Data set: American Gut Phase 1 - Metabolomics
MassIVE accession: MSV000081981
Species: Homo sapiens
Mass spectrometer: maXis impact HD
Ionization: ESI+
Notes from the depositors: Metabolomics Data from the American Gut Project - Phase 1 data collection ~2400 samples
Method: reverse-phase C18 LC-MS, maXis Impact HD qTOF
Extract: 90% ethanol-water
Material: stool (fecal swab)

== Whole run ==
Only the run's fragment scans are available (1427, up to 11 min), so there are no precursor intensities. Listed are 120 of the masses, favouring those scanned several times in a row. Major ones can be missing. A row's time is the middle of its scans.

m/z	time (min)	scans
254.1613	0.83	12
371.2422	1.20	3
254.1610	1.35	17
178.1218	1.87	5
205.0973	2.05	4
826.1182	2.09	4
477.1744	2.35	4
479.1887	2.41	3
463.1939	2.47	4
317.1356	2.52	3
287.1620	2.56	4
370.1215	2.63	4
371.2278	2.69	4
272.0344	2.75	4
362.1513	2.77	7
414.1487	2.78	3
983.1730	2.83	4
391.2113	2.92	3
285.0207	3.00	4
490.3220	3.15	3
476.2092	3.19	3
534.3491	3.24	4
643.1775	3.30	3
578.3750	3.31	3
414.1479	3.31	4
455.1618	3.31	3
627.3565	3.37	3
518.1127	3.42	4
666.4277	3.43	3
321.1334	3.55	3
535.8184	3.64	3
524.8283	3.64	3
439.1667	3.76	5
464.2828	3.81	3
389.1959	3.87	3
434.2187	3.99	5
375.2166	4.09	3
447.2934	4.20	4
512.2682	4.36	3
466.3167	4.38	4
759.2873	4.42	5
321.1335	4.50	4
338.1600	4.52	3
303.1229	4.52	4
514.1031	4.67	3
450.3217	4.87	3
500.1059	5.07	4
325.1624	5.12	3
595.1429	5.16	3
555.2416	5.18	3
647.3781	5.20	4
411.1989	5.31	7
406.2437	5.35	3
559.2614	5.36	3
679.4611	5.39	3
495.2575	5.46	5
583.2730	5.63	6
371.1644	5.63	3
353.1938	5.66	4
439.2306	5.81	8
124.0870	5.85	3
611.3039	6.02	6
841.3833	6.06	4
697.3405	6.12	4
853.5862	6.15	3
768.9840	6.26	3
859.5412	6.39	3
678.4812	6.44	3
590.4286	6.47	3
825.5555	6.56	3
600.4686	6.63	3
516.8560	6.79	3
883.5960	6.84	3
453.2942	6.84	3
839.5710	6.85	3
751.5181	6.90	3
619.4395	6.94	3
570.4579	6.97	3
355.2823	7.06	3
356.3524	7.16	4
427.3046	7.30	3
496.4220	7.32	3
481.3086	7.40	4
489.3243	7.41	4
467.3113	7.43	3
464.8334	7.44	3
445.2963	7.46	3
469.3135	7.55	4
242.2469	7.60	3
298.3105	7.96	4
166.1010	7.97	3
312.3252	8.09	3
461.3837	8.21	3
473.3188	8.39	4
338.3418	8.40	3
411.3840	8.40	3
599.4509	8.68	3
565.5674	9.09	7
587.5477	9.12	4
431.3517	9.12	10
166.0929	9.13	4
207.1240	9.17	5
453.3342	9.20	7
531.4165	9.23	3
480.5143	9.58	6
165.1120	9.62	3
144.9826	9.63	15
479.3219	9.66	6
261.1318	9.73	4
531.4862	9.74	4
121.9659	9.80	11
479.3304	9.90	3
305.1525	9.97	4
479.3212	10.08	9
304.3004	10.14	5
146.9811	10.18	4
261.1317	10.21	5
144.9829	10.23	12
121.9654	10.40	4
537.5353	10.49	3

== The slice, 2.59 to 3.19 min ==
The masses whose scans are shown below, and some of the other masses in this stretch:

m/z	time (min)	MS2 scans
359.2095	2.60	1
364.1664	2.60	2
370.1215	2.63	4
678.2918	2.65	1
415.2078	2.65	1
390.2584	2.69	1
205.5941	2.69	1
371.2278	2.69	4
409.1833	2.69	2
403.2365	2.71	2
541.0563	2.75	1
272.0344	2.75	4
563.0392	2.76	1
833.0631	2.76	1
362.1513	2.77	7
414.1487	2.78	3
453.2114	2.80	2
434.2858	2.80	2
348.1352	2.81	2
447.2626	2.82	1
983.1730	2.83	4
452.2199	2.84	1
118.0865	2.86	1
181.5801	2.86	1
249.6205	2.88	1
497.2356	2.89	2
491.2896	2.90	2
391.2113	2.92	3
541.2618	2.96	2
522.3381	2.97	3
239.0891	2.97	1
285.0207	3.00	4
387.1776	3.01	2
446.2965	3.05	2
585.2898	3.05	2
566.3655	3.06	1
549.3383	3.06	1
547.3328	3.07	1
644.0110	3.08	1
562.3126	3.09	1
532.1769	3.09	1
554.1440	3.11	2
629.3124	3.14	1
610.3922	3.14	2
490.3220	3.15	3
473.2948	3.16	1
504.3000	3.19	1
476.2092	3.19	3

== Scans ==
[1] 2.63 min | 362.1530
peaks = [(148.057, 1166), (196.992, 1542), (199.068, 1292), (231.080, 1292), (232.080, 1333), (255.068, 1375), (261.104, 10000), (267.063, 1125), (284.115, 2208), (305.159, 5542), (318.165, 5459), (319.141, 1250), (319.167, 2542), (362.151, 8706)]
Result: [M+H]+ of C18H20FN3O4; best candidate, uncertain: Levofloxacin, CC1COc2c(N3CCN(C)CC3)c(F)cc3c(=O)c(C(=O)O)cn1c23.

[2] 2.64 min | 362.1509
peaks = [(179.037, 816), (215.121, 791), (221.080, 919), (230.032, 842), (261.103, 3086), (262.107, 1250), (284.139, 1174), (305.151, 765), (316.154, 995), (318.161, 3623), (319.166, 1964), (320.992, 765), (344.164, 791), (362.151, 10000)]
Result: [M+H]+ of C18H20FN3O4; best candidate, uncertain: Levofloxacin, CC1COc2c(N3CCN(C)CC3)c(F)cc3c(=O)c(C(=O)O)cn1c23.

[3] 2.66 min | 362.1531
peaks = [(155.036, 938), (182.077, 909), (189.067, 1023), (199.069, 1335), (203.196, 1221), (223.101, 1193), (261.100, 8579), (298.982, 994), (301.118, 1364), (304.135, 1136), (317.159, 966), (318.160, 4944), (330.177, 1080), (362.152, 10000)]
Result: [M+H]+ of C18H20FN3O4; best candidate, uncertain: Levofloxacin, CC1COc2c(N3CCN(C)CC3)c(F)cc3c(=O)c(C(=O)O)cn1c23. Class: Quinolines and derivatives.
Peak assignments: 362.152 C18H21FN3O4+ (precursor); 304.135 C17H19FNO3+ (CH2N2O lost); 301.118 C16H17N2O4+ (C2H4FN lost); 261.100 C14H15NO4+•
Ranked candidates for C18H20FN3O4 [M+H]+: 0.58 Levofloxacin, CC1COc2c(N3CCN(C)CC3)c(F)cc3c(=O)c(C(=O)O)cn1c23; 0.42 none of these

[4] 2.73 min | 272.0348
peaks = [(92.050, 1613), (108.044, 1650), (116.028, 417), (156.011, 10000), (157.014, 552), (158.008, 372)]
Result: Likely sulfamethizole, Cc1nnc(NS(=O)(=O)c2ccc(N)cc2)s1 (C9H10N4O2S2, [M+H]+). The selected precursor is its M+1 isotope peak.

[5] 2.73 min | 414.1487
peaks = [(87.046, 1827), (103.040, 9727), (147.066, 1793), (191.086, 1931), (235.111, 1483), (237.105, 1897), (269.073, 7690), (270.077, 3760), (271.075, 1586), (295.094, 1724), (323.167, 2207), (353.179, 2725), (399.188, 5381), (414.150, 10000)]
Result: Best ion formula, uncertain: C21H24N3O4S+.
Peak assignments: 414.150 C21H24N3O4S+ (precursor); 295.094 C16H13N3O3+•; 269.073 C12H15NO4S+•; 237.105 C12H17N2OS+; 147.066 C6H11O4+; 103.040 C4H7O3+
Ranked candidates for C21H23N3O4S [M+H]+: 0.05 O=C(O)COCCN1CCN(C2=Nc3ccccc3Sc3ccc(O)cc32)CC1 (in silico); 0.05 O=C(O)COCCN1CCN(C2=Nc3ccc(O)cc3Sc3ccccc32)CC1 (in silico); 0.04 O=C(O)COCCN1CCN(C2=Nc3cccc(O)c3Sc3ccccc32)CC1 (in silico); 0.86 none of these

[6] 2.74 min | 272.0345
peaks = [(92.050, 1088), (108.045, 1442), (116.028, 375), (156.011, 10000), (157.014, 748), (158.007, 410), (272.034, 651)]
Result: Likely sulfamethizole, Cc1nnc(NS(=O)(=O)c2ccc(N)cc2)s1 (C9H10N4O2S2, [M+H]+). The selected precursor is its M+1 isotope peak.

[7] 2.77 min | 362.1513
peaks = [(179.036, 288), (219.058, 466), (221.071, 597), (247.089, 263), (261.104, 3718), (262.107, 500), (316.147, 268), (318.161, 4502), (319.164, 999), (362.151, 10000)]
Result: Tentative: Levofloxacin (C18H20FN3O4, [M+H]+), CC1COc2c(N3CCN(C)CC3)c(F)cc3c(=O)c(C(=O)O)cn1c23, or a close isomer.
Peak assignments: 362.151 C18H21FN3O4+ (precursor); 318.161 C17H21FN3O2+ (CO2 lost); 316.147 C17H19FN3O2+ (CH2O2 lost); 247.089 C13H12FN2O2+; 221.071 C11H10FN2O2+

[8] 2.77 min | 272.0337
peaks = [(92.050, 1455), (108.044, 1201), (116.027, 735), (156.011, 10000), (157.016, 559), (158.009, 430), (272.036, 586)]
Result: Formula C9H9N3O5S ([M+H]+), rings plus double bonds: 7. No structure assigned.
Peak assignments: 272.036 C9H10N3O5S+ (precursor); 158.009 C5H4NO5+; 156.011 C6H6NO2S+; 108.044 C6H6NO+; 92.050 C6H6N+

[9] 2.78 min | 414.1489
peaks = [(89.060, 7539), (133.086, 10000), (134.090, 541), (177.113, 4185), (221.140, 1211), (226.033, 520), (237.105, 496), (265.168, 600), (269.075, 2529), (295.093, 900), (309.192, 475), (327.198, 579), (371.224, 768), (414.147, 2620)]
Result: Ion C21H24N3O4S+, likely [M+H]+ of C21H23N3O4S; structure open. This scan alone may not settle the call.
Peak assignments: 414.147 C21H24N3O4S+ (precursor); 269.075 C15H13N2OS+; 226.033 C13H8NOS+
Ranked candidates for C21H23N3O4S [M+H]+: 0.12 O=C(O)COCCN1CCN(C2=Nc3ccc(O)cc3Sc3ccccc32)CC1 (in silico); 0.88 none of these

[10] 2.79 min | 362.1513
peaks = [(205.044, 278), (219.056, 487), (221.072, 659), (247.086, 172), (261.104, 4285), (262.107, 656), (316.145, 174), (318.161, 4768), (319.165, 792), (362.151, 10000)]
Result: [M+H]+ of Levofloxacin (C18H20FN3O4); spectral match. CC1COc2c(N3CCN(C)CC3)c(F)cc3c(=O)c(C(=O)O)cn1c23. Compound class: Organoheterocyclic compounds > Quinolines and derivatives.
Peak assignments: 362.151 C18H21FN3O4+ (precursor); 318.161 C17H21FN3O2+ (CO2 lost); 316.145 C17H19FN3O2+ (CH2O2 lost); 247.086 C16H11N2O+; 221.072 C11H10FN2O2+; 219.056 C11H8FN2O2+

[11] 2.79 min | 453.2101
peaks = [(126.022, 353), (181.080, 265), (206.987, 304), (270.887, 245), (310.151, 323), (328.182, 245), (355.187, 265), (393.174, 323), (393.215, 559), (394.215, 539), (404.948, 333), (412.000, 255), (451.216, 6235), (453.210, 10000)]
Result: Best ion formula, uncertain: C24H31F2O6+. This scan alone may not settle the call.

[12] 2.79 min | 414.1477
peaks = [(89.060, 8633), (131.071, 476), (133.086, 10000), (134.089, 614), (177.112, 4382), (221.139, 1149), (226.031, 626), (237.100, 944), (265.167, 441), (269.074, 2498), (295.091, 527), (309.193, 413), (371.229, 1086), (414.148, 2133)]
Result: Ion C21H24N3O4S+, likely [M+H]+ of C21H23N3O4S; structure open. This scan alone may not settle the call.
Peak assignments: 414.148 C21H24N3O4S+ (precursor); 295.091 C17H15N2OS+; 269.074 C15H13N2OS+; 226.031 C13H8NOS+; 131.071 C6H11O3+
Ranked candidates for C21H23N3O4S [M+H]+: 0.12 O=C(O)COCCN1CCN(C2=Nc3ccc(O)cc3Sc3ccccc32)CC1 (in silico); 0.88 none of these

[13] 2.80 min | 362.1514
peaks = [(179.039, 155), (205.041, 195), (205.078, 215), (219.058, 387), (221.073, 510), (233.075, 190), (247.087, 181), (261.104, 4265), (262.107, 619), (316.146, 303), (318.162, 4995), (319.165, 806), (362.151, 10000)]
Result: [M+H]+ of Levofloxacin (C18H20FN3O4); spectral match. CC1COc2c(N3CCN(C)CC3)c(F)cc3c(=O)c(C(=O)O)cn1c23 No standard was run, so an isomer is possible.
Peak assignments: 362.151 C18H21FN3O4+ (precursor); 318.162 C17H21FN3O2+ (CO2 lost); 316.146 C17H19FN3O2+ (CH2O2 lost); 221.073 C11H10FN2O2+; 219.058 C11H8FN2O2+; 205.078 C11H10FN2O+; 205.041 C10H6FN2O2+

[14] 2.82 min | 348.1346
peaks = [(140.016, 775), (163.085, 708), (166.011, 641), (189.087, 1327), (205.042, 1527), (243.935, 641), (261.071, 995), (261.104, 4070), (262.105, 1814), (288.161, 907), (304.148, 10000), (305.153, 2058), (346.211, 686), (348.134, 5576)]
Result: Ion C17H19FN3O4+, likely [M+H]+ of C17H18FN3O4; structure open.

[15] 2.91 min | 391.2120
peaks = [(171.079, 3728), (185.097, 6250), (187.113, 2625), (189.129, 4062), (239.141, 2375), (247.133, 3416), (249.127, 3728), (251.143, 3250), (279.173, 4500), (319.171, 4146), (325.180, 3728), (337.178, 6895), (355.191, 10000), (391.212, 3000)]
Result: Ion C22H31O6+, likely [M+H]+ of C22H30O6; structure open.

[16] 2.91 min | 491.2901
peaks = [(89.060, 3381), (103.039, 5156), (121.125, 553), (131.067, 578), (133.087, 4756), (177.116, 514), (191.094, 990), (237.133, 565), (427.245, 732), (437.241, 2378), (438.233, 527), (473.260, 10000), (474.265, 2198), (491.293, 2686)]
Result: By mass alone: 103.039 C4H7O3+, 89.060 C4H9O2+. Often a marker: 89.060 (polyethylene glycol unit); isomers are possible. Formula: undetermined. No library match.

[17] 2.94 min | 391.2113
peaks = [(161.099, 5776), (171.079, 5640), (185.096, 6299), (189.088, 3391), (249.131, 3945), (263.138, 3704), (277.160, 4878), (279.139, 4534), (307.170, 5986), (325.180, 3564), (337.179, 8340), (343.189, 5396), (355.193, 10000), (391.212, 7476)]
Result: Ion C22H31O6+, likely [M+H]+ of C22H30O6; structure open.

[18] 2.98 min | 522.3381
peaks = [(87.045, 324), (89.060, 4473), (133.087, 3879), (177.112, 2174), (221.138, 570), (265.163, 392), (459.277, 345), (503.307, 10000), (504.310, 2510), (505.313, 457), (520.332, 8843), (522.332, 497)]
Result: By mass alone: 133.087 C6H13O3+, 89.060 C4H9O2+. Often a marker: 133.087 (polyethylene glycol unit), 89.060 (polyethylene glycol unit); isomers are possible. Formula: undetermined. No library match.

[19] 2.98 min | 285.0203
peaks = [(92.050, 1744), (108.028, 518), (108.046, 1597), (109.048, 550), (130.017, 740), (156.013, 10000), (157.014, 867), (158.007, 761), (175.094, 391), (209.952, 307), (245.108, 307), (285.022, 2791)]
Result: Composition C10H10ClN4O2S+; not identified further.

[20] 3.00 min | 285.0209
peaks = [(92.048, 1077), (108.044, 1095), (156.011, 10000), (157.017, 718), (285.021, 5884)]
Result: Sulfachloropyridazine, C10H9ClN4O2S, [M+H]+, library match (level 2). SMILES Nc1ccc(S(=O)(=O)Nc2ccc(Cl)nn2)cc1 Alternative with the same formula: Sulfaclozine (Nc1ccc(S(=O)(=O)Nc2cncc(Cl)n2)cc1). Class: Benzenoids > Benzene and substituted derivatives.
Peak assignments: 285.021 C10H10ClN4O2S+ (precursor); 156.011 C6H6NO2S+; 108.044 C6H6NO+

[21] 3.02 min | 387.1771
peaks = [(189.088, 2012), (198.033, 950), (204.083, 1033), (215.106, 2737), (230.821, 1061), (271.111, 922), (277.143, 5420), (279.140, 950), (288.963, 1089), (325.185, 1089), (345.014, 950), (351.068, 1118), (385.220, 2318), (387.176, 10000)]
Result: Best ion formula, uncertain: C20H28NaO6+.

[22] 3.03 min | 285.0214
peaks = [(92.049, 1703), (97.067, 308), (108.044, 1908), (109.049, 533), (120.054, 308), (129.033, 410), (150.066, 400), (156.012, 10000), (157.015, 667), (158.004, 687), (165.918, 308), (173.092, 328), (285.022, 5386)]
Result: Likely Sulfachloropyridazine, Nc1ccc(S(=O)(=O)Nc2ccc(Cl)nn2)cc1 (C10H9ClN4O2S, [M+H]+). Class: Benzene and substituted derivatives.
Peak assignments: 285.022 C10H10ClN4O2S+ (precursor); 156.012 C6H6NO2S+ (piece *S(=O)(=O)c1ccc(N)cc1); 150.066 C7H8N3O+; 108.044 C6H6NO+; 92.049 C6H6N+ (piece *c1ccc(N)cc1)
Ranked candidates for C10H9ClN4O2S [M+H]+: 0.88 Sulfachloropyridazine, Nc1ccc(S(=O)(=O)Nc2ccc(Cl)nn2)cc1; 0.04 Sulfaclozine, Nc1ccc(S(=O)(=O)Nc2cncc(Cl)n2)cc1; 0.08 none of these

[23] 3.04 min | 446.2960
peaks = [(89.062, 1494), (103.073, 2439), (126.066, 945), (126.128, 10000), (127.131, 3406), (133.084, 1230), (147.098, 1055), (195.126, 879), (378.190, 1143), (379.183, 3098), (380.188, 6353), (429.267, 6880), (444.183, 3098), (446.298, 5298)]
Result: Best ion formula, uncertain: C19H44NO10+. Some main peaks are unassigned, so the spectrum may be mixed.

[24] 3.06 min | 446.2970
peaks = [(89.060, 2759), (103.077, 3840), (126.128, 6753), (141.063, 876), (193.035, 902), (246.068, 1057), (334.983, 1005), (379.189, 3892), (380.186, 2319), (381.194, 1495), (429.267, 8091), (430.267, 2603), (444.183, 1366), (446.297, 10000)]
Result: Best ion formula, uncertain: C19H44NO10+.

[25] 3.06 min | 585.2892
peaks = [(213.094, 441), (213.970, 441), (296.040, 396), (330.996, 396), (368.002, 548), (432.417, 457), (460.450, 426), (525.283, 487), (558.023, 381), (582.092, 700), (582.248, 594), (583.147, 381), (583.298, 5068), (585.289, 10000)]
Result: Best ion formula, uncertain: C24H50KO13+. This scan alone may not settle the call.

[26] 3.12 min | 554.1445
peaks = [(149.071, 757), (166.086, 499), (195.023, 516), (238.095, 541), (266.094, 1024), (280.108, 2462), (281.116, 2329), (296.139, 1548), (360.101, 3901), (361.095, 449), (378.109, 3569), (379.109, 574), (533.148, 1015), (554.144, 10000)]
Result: Ion C23H28N3O11S+, likely [M+H]+ of C23H27N3O11S; structure open. Class: Benzimidazoles. This scan alone may not settle the call.
Peak assignments: 554.144 C23H28N3O11S+ (precursor); 361.095 C15H21O8S+; 360.101 C17H18N3O4S+; 296.139 C17H18N3O2+; 281.116 C10H21N2O5S+; 280.108 C16H14N3O2+; 266.094 C15H12N3O2+; 238.095 C11H14N2O4+•; 166.086 C9H12NO2+; 149.071 C8H9N2O+

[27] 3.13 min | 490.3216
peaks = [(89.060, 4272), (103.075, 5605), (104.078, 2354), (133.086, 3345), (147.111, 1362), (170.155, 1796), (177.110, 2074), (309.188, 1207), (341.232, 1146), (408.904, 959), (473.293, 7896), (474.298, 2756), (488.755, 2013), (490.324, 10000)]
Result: Best ion formula, uncertain: C21H48NO11+.

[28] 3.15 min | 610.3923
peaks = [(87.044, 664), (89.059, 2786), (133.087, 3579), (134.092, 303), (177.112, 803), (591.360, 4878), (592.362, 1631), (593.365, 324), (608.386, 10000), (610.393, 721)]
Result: By mass alone: 89.059 C4H9O2+, 87.044 C4H7O2+. Often a marker: 89.059 (polyethylene glycol unit); isomers are possible. Formula: undetermined. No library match.

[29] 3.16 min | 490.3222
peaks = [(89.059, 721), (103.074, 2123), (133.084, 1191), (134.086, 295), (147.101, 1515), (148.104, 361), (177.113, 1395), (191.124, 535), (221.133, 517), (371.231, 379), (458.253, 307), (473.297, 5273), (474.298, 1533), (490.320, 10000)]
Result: Best ion formula, uncertain: C21H48NO11+. This scan alone may not settle the call.
Peak assignments: 490.320 C21H48NO11+ (precursor); 473.297 C21H45O11+ (NH3 lost); 221.133 C17H17+; 177.113 C8H17O4+; 147.101 C7H15O3+; 89.059 C4H9O2+
Ranked candidates for C21H44O11 [M+NH4]+: 0.24 COCCOCCOCCOCCOCCOCCOCCOCCOCCOCCO; 0.04 OCCCOCCOCCOCCOCCOCCOCCOCCOCCOCCO (in silico); 0.72 none of these

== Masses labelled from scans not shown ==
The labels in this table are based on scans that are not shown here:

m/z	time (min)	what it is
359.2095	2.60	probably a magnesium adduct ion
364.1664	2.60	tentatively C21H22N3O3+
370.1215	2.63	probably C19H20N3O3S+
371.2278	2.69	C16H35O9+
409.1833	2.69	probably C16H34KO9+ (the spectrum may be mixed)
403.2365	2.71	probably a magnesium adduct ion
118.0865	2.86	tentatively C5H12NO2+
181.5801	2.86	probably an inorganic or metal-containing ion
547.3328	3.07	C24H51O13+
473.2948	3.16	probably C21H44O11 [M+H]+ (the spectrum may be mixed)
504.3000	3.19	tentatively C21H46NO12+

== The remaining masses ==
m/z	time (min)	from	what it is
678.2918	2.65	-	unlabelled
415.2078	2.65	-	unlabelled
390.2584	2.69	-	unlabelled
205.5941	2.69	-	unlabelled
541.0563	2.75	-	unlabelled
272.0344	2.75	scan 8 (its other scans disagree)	probably C9H9N3O5S [M+H]+
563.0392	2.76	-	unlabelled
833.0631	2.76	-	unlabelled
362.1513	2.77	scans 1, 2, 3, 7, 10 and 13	putatively Levofloxacin, C18H20FN3O4 [M+H]+
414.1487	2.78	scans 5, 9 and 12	probably C21H23N3O4S [M+H]+
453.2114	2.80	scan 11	tentatively C24H31F2O6+
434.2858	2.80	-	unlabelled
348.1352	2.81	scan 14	probably C17H18FN3O4 [M+H]+
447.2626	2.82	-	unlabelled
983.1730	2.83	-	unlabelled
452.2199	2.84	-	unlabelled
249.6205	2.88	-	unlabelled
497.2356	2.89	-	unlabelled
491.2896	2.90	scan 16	unlabelled
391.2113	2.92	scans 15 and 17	probably C22H30O6 [M+H]+
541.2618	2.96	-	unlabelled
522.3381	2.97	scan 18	unlabelled
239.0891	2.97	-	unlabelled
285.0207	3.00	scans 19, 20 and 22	putatively Sulfachloropyridazine or an isomer, C10H9ClN4O2S [M+H]+, often an added standard
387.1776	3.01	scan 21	tentatively C20H28NaO6+
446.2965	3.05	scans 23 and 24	tentatively C19H44NO10+ (the spectrum may be mixed)
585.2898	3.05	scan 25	tentatively C24H50KO13+
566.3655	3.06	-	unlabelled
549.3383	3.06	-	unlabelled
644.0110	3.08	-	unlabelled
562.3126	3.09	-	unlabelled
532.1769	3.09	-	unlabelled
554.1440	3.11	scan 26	probably C23H27N3O11S [M+H]+
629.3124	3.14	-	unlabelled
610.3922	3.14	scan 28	unlabelled
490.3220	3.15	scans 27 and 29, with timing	probably [M+NH4]+ of the molecule that gives 473.2948 (C21H44O11)
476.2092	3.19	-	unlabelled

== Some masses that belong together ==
- At 3.16 min, 2 masses probably come from one molecule, C21H44O11: 473.2948 [M+H]+ and 490.3220 [M+NH4]+.